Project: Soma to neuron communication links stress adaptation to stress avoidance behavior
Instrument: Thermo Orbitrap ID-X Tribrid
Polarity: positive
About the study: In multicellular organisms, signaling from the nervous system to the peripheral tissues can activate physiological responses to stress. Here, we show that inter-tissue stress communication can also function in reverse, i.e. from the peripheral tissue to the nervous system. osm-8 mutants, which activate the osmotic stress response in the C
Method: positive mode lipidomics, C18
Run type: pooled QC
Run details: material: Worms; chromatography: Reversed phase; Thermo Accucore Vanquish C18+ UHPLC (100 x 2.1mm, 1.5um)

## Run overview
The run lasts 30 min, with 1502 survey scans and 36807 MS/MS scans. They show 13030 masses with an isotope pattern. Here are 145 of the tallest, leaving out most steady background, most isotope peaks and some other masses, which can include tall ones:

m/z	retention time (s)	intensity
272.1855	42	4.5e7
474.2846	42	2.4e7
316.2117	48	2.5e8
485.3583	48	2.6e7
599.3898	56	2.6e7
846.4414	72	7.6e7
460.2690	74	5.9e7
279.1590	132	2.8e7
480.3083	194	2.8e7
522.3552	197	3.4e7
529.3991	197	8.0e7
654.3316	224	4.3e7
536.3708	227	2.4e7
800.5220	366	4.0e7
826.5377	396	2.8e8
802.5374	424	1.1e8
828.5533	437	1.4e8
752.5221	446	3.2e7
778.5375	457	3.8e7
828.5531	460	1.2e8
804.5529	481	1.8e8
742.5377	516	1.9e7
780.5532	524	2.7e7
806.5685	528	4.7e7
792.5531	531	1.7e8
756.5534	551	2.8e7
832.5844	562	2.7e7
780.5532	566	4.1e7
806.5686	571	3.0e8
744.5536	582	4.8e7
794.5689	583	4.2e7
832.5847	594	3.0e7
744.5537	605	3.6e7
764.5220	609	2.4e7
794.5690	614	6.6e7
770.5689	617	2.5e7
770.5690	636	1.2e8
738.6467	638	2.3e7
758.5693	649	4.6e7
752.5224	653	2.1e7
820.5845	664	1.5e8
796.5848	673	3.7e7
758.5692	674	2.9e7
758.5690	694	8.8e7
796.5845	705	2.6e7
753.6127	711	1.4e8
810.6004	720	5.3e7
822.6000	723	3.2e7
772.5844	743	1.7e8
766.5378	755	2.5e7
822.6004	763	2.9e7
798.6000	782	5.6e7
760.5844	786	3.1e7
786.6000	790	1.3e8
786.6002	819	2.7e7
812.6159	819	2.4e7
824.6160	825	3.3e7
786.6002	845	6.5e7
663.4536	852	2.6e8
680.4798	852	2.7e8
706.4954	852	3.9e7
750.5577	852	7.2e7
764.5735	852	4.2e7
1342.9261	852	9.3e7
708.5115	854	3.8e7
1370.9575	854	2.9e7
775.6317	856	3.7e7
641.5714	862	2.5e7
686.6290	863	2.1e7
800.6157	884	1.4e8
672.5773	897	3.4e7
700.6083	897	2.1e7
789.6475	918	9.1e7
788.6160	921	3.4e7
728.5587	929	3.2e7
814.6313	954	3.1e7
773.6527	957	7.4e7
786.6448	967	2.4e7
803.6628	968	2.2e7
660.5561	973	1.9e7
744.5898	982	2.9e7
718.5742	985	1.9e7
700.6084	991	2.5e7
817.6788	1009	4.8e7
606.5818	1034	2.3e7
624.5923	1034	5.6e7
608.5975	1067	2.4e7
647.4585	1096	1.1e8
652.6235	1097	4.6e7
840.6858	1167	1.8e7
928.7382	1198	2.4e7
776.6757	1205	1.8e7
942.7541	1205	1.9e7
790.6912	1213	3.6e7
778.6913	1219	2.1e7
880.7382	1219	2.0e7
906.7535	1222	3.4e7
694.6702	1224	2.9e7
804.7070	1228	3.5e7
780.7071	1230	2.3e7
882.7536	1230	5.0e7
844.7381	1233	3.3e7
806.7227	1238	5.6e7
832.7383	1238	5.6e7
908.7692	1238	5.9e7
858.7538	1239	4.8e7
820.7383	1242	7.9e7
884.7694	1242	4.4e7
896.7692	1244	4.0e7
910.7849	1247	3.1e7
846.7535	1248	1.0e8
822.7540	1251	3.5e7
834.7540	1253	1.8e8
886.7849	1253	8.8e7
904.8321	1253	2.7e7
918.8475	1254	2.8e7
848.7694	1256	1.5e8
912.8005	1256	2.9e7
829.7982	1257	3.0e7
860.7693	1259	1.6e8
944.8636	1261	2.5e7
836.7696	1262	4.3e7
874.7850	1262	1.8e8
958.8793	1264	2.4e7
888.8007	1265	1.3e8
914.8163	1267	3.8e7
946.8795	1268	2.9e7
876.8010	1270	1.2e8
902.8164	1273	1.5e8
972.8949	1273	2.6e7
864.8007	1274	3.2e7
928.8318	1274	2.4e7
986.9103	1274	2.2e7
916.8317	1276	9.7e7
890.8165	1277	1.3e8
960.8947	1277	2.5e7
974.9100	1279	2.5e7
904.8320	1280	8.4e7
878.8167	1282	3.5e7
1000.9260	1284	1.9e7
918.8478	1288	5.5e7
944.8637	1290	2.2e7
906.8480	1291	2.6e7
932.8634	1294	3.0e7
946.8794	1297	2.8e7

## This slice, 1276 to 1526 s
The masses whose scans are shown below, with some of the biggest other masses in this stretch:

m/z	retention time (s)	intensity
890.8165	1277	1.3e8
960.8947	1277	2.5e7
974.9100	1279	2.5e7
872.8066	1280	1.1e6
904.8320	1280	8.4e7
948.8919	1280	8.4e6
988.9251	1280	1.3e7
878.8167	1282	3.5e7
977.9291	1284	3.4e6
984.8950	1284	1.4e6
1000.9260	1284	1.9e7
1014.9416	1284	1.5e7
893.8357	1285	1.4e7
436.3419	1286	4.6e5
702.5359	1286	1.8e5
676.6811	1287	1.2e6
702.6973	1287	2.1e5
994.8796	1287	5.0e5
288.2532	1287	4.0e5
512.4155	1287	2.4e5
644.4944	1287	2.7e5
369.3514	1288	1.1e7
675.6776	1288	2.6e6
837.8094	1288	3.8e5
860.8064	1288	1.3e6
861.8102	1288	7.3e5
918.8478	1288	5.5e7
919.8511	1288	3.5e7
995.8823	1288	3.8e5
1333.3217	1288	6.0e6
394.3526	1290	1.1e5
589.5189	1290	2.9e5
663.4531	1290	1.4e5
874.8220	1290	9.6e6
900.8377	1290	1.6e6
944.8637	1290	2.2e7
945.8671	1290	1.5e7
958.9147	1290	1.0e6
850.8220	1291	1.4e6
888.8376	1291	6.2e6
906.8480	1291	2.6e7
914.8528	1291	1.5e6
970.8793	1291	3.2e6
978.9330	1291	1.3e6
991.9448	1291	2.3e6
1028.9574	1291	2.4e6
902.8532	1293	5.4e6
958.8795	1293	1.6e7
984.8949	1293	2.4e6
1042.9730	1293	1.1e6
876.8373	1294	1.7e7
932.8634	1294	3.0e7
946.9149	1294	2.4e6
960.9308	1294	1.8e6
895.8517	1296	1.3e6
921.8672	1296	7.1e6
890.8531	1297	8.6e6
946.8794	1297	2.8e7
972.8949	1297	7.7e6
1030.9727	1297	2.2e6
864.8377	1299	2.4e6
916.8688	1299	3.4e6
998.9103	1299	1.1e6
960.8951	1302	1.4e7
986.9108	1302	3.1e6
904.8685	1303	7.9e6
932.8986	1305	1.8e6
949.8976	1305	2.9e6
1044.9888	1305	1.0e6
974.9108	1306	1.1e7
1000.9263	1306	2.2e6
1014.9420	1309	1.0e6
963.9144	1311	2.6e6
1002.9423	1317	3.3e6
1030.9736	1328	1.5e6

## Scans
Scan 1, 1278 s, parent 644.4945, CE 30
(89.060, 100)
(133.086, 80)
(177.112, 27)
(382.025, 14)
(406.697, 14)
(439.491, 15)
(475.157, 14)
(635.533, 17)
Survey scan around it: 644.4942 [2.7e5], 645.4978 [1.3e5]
[M+NH4]+ of C32H66O11; a weak lead is CCCCCCCCCCCCOCCOCCOCCOCCOCCOCCOCCOCCOCCOCCO or something close to it. Confidence 0.56. Class: Organooxygen compounds.
Peak assignments: 89.060 C4H9O2+ | 133.086 C6H13O3+ | 177.112 C8H17O4+

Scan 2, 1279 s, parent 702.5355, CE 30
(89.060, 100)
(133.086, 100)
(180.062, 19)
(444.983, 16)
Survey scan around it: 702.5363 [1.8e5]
C35H76NO12+; most likely C35H72O12 as [M+NH4]+. No structure assigned. Confidence 0.72.
Peak assignments: 89.060 C4H9O2+ | 133.086 C6H13O3+

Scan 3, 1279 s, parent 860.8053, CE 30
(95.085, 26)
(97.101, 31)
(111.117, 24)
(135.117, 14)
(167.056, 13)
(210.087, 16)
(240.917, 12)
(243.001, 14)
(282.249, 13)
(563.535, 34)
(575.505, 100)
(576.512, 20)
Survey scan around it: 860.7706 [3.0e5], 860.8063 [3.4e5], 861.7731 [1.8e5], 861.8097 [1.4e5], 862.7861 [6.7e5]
Tentative composition C55H106NO5+.

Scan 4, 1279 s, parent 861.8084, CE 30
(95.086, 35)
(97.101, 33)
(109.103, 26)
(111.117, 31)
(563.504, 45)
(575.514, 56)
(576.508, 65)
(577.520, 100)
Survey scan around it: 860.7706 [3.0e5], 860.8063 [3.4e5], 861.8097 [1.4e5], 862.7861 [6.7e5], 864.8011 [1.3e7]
Tentative composition C55H106NO5+. The selected precursor is its M+1 isotope peak. The spectrum may be mixed.

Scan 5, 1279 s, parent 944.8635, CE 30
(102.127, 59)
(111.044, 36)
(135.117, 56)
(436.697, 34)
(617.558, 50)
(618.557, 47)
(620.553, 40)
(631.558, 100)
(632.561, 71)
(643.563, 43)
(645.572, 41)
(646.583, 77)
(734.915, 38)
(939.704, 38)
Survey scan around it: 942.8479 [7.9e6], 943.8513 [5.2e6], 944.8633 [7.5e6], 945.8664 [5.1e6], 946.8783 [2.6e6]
Ion formula C60H114NO6+; adduct and structure open.

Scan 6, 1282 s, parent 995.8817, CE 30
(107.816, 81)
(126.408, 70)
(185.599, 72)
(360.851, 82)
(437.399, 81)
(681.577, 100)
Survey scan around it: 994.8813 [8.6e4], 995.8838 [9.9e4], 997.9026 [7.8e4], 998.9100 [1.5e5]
Tentative composition C64H116NO6+. The selected precursor is its M+1 isotope peak.

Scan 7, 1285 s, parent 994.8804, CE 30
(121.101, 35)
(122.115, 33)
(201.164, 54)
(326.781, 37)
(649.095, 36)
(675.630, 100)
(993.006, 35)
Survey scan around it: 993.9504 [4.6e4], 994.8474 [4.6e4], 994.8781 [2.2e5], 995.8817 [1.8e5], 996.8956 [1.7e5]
Tentative composition C64H116NO6+. Confidence 0.51.
Peak assignments: 121.101 C9H13+ | 201.164 C15H21+ | 675.630 C47H81NO+•

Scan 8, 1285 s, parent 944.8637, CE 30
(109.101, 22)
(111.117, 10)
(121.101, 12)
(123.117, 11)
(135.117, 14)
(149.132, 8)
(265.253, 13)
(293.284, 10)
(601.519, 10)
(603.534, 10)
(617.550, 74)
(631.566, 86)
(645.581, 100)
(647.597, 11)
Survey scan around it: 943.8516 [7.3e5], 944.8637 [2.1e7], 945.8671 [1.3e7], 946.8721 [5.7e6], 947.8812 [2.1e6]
Level 3: TG 57:3 | C60H110O6 | [M+NH4]+.
Peak assignments: 109.101 C8H13+ | 111.117 C8H15+ | 121.101 C9H13+ | 123.117 C9H15+ | 135.117 C10H15+ | 149.132 C11H17+ | 265.253 C18H33O+ | 601.519 C39H69O4+ | 603.534 C39H71O4+ | 617.550 C40H73O4+ | 631.566 C41H75O4+ | 645.581 C42H77O4+ | 647.597 C42H79O4+

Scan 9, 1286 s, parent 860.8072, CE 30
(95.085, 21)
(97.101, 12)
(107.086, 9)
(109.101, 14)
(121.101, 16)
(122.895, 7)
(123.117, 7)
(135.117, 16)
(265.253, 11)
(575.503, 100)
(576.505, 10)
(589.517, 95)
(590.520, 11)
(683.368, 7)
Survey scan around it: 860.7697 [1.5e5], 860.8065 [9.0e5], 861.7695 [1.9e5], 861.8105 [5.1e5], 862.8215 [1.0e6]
C55H106NO5+; most likely C55H102O5 as [M+NH4]+. No structure assigned. Confidence 0.77.
Peak assignments: 95.085 C7H11+ | 97.101 C7H13+ | 107.086 C8H11+ | 109.101 C8H13+ | 121.101 C9H13+ | 123.117 C9H15+ | 135.117 C10H15+ | 265.253 C18H33O+ | 575.503 C37H67O4+ | 589.517 C38H69O4+

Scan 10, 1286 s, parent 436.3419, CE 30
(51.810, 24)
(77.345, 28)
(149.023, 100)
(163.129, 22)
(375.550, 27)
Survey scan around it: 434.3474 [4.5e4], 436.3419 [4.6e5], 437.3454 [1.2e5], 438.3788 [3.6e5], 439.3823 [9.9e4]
Ion formula C26H46NO4+; adduct and structure open. This scan alone may not settle the call. Some main peaks are unassigned, so the spectrum may be mixed.

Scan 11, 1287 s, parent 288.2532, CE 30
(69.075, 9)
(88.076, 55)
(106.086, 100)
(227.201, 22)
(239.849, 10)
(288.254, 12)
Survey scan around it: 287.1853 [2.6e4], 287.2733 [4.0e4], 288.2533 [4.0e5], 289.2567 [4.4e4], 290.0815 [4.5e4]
Lauryl diethanolamide, CCCCCCCCCCCC(=O)N(CCO)CCO or a close isomer (C16H33NO3, [M+H]+). Confidence 0.99.
Structure candidates for C16H33NO3 [M+H]+, most likely first: Lauryl diethanolamide, CCCCCCCCCCCC(=O)N(CCO)CCO, p=0.16 | something else, p=0.84
Peak assignments: 88.076 C4H10NO+ | 106.086 C4H12NO2+ | 227.201 C14H27O2+ (C2H7NO lost) | 288.254 C16H34NO3+ (precursor)

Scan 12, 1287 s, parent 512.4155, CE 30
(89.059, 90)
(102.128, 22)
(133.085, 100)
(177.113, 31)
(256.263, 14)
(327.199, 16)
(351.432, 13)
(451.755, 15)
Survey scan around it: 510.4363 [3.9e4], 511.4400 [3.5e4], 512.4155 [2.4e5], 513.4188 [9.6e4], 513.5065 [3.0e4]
Ion formula C26H58NO8+; adduct and structure open. Confidence 0.99. Class: Organooxygen compounds.
Peak assignments: 89.059 C4H9O2+ | 133.085 C6H13O3+ | 256.263 C16H34NO+

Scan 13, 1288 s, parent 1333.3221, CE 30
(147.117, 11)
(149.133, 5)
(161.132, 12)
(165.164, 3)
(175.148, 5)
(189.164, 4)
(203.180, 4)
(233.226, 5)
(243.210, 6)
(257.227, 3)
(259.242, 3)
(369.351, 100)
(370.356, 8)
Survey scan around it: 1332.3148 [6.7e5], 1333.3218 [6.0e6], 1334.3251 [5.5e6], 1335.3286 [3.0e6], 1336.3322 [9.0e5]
Fragments with one fitting formula: 161.132 C12H17+, 147.117 C11H15+. No formula scored well. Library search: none.

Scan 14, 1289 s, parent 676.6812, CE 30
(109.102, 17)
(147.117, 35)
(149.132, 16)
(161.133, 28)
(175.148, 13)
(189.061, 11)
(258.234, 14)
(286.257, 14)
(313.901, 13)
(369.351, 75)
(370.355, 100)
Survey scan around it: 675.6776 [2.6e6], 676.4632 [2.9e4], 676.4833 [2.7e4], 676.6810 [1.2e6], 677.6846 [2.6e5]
Fragments with one fitting formula: 161.133 C12H17+, 149.132 C11H17+, 147.117 C11H15+. No formula scored well. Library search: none.

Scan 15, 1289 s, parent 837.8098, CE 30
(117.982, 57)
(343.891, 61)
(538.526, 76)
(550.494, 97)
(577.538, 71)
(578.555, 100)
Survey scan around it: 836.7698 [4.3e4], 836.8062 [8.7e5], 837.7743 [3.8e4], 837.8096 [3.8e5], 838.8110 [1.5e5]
Tentative composition C53H106NO5+. The selected precursor is its M+1 isotope peak.

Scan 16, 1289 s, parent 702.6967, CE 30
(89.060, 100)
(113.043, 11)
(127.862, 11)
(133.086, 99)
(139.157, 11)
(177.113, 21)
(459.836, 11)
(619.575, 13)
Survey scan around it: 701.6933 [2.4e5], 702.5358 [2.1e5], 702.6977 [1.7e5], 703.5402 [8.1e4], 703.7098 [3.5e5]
Fragments with one fitting formula: 133.086 C6H13O3+, 89.060 C4H9O2+. Often a marker: 133.086 (polyethylene glycol unit), 89.060 (polyethylene glycol unit); isomers are possible. No formula scored well. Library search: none. The spectrum may be mixed.

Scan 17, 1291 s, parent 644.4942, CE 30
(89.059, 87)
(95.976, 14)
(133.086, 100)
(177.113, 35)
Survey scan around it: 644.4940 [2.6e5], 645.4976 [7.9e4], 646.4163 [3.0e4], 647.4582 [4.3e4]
C32H70NO11+; most likely C32H66O11 as [M+NH4]+. No structure assigned. Confidence 0.97. Class: Organooxygen compounds.
Structure candidates for C32H66O11 [M+NH4]+, most likely first: CCCCCCCCCCCCOCCOCCOCCOCCOCCOCCOCCOCCOCCOCCO, p=0.45 | CCCCCCCCCCCCC(O)COCCOCCOCCOCCOCCOCCOCCOCCOCCO, p=0.03 | something else, p=0.52
Peak assignments: 89.059 C4H9O2+ | 133.086 C6H13O3+ | 177.113 C8H17O4+

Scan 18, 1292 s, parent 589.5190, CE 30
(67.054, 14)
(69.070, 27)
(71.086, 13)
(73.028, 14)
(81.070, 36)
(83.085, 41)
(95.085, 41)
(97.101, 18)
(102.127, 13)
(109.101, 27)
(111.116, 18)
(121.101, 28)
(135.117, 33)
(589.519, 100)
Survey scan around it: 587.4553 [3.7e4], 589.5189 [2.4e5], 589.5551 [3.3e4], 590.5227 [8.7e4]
Elutes with scan 9, whose fragments include this mass, so it may be a piece formed before the scan. Without that clue: C38H69O4+; most likely C38H70O5 as [M+H-H2O]+. No structure assigned. Confidence 0.87.
Peak assignments: 67.054 C5H7+ | 69.070 C5H9+ | 71.086 C5H11+ | 73.028 C3H5O2+ | 81.070 C6H9+ | 83.085 C6H11+ | 95.085 C7H11+ | 97.101 C7H13+ | 109.101 C8H13+ | 111.116 C8H15+ | 121.101 C9H13+ | 135.117 C10H15+ | 589.519 C38H69O4+ (precursor)

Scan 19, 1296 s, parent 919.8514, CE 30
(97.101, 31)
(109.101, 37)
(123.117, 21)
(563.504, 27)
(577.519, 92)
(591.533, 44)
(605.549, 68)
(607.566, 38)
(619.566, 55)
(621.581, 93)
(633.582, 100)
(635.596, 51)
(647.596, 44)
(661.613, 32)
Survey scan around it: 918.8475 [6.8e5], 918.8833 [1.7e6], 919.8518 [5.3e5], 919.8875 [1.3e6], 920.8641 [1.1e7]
Tentative composition C58H112NO6+. The spectrum may be mixed.

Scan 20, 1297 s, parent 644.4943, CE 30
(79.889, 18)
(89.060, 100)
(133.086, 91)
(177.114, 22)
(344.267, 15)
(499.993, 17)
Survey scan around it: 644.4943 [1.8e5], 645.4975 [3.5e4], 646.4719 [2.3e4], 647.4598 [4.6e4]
Ion formula C32H70NO11+; adduct and structure open. Confidence 0.96. Class: Organooxygen compounds.
Peak assignments: 89.060 C4H9O2+ | 133.086 C6H13O3+ | 177.114 C11H15NO+•

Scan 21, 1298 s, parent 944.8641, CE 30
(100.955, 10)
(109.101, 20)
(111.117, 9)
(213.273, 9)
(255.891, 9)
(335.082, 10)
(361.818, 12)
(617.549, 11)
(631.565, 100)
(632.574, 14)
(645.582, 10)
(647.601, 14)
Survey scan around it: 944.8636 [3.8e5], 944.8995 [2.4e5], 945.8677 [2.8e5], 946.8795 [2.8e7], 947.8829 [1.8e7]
[M+NH4]+ of TG 57:3, C60H110O6 (rule-based lipid annotation). Sum composition; the individual chains are not resolved.
Peak assignments: 109.101 C8H13+ | 111.117 C8H15+ | 617.549 C40H73O4+ | 631.565 C41H75O4+ | 632.574 C41H76O4+•

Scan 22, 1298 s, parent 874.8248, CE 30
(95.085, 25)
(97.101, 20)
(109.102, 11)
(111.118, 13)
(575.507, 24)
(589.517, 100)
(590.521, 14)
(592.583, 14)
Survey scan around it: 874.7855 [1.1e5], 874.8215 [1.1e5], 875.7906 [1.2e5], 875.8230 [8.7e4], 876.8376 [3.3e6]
Fragments with one fitting formula: 97.101 C7H13+, 95.085 C7H11+. No formula scored well. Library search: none.

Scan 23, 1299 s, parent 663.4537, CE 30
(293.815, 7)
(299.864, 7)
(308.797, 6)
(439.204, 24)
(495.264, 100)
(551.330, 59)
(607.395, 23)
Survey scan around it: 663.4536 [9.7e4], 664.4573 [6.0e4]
Ion formula C42H64O4P+; adduct and structure open. This scan alone may not settle the call.

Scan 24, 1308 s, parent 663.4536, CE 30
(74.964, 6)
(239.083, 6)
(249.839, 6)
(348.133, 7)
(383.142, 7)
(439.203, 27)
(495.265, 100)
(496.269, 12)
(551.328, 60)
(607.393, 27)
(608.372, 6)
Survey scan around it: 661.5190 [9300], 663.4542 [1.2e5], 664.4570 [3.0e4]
Putatively Tris(2,4-di-tert-butylphenyl)phosphate (C42H63O4P, [M+H]+): CC(C)(C)c1ccc(OP(=O)(Oc2ccc(C(C)(C)C)cc2C(C)(C)C)Oc2ccc(C(C)(C)C)cc2C(C)(C)C)c(C(C)(C)C)c1.
Peak assignments: 439.203 C26H32O4P+ | 495.265 C30H40O4P+ | 551.328 C34H48O4P+

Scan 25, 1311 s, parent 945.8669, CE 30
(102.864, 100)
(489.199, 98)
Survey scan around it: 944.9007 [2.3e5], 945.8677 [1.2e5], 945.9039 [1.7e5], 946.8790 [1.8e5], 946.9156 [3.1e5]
Tentative composition C60H114NO6+. The selected precursor is its M+1 isotope peak. The spectrum may be mixed.

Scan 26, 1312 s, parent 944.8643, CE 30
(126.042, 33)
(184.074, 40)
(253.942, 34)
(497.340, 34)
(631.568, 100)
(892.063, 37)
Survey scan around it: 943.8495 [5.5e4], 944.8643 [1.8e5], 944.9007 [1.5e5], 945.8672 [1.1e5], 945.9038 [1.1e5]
[M+NH4]+ of TG 57:3, C60H110O6 (rule-based lipid annotation). Only the total of carbons and double bonds is known.

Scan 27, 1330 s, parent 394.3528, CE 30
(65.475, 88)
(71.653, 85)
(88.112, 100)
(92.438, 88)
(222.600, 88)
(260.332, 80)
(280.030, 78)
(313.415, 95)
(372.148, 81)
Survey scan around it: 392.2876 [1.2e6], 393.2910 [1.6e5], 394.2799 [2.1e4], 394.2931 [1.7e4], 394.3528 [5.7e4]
Tentative composition C21H48NO5+. This scan alone may not settle the call. Some main peaks are unassigned, so the spectrum may be mixed.

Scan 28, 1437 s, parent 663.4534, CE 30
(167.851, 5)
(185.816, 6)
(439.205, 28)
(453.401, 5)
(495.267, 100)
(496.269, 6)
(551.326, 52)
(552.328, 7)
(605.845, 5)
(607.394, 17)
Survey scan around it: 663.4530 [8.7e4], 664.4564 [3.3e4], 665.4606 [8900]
Likely Tris(2,4-di-tert-butylphenyl)phosphate, CC(C)(C)c1ccc(OP(=O)(Oc2ccc(C(C)(C)C)cc2C(C)(C)C)Oc2ccc(C(C)(C)C)cc2C(C)(C)C)c(C(C)(C)C)c1 (C42H63O4P, [M+H]+).

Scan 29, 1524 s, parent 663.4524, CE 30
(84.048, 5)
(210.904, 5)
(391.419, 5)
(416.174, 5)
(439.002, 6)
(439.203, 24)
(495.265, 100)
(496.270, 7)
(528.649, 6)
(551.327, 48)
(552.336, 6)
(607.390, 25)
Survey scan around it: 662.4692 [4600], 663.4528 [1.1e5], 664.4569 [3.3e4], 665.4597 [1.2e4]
Likely Tris(2,4-di-tert-butylphenyl)phosphate, CC(C)(C)c1ccc(OP(=O)(Oc2ccc(C(C)(C)C)cc2C(C)(C)C)Oc2ccc(C(C)(C)C)cc2C(C)(C)C)c(C(C)(C)C)c1 (C42H63O4P, [M+H]+). Confidence 0.81. Class: Organic phosphoric acids and derivatives.
Structure candidates for C42H63O4P [M+H]+, most likely first: Tris(2,4-di-tert-butylphenyl)phosphate, CC(C)(C)c1ccc(OP(=O)(Oc2ccc(C(C)(C)C)cc2C(C)(C)C)Oc2ccc(C(C)(C)C)cc2C(C)(C)C)c(C(C)(C)C)c1, p=0.81 | something else, p=0.19
Peak assignments: 439.203 C26H32O4P+ | 495.265 C30H40O4P+ | 551.327 C34H48O4P+ | 607.390 C38H56O4P+ (C4H8 lost)

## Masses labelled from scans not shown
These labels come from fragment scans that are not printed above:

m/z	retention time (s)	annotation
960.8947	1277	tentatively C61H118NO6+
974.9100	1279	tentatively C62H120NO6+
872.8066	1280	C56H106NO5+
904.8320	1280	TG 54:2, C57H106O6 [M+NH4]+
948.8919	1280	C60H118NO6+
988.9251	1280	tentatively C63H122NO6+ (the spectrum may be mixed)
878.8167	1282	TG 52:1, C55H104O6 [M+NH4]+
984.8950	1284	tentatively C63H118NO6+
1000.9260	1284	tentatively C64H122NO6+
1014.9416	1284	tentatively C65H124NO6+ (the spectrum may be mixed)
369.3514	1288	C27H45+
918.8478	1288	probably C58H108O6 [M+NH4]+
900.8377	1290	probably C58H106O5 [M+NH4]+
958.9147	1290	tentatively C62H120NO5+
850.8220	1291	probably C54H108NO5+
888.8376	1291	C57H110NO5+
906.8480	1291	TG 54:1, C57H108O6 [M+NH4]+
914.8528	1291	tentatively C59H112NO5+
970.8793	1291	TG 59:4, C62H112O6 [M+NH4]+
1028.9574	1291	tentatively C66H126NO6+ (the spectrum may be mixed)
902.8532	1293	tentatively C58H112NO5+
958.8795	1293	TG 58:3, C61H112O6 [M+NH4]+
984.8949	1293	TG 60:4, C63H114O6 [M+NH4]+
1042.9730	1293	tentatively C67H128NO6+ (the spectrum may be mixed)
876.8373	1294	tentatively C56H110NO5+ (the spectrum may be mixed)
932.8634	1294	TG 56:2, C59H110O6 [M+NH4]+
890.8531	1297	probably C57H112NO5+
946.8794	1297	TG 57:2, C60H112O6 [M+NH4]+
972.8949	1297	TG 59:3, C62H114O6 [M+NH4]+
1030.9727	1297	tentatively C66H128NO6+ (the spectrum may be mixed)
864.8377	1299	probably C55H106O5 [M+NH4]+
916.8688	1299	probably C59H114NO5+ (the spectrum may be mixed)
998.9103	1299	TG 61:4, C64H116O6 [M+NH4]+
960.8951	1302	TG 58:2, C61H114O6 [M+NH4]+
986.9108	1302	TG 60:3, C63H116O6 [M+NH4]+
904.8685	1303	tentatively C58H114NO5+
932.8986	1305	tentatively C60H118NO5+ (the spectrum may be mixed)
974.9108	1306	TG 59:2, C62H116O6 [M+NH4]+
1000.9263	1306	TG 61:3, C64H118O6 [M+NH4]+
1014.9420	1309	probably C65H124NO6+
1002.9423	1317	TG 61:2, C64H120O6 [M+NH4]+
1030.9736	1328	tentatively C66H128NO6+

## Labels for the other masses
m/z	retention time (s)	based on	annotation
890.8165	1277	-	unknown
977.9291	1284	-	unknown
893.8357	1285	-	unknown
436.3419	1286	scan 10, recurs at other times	probably C26H46NO4+ (the spectrum may be mixed) (perhaps background, or a peak's tail)
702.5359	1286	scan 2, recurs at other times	probably C35H72O12 [M+NH4]+ (perhaps background, or a peak's tail)
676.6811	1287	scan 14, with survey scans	probably an isotope peak of 675.6776
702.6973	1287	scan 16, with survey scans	probably an isotope peak of 701.6934
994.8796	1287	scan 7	tentatively C64H116NO6+
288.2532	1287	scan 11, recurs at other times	Lauryl diethanolamide or an isomer, C16H33NO3 [M+H]+, usually a lab contaminant (perhaps background, or a peak's tail)
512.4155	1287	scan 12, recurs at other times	C26H58NO8+ (perhaps background, or a peak's tail)
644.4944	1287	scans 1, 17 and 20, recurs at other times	tentatively CCCCCCCCCCCCOCCOCCOCCOCCOCCOCCOCCOCCOCCOCCO or an isomer, C32H66O11 [M+NH4]+, usually a lab contaminant (perhaps background, or a peak's tail)
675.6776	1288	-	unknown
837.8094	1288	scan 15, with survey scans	probably an isotope peak of 836.8061
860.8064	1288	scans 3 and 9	probably C55H102O5 [M+NH4]+
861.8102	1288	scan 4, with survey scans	probably an isotope peak of 860.8064
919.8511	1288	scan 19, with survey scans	probably an isotope peak of 918.8478
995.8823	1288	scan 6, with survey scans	probably an isotope peak of 994.8796
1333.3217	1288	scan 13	unknown
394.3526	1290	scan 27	tentatively C21H48NO5+ (the spectrum may be mixed)
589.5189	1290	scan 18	probably C38H70O5 [M+H-H2O]+
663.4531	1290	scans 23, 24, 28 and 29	putatively Tris(2,4-di-tert-butylphenyl)phosphate, C42H63O4P [M+H]+, usually a lab contaminant
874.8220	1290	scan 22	unknown
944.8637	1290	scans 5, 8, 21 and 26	TG 57:3, C60H110O6 [M+NH4]+
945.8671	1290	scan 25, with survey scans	probably an isotope peak of 944.8637
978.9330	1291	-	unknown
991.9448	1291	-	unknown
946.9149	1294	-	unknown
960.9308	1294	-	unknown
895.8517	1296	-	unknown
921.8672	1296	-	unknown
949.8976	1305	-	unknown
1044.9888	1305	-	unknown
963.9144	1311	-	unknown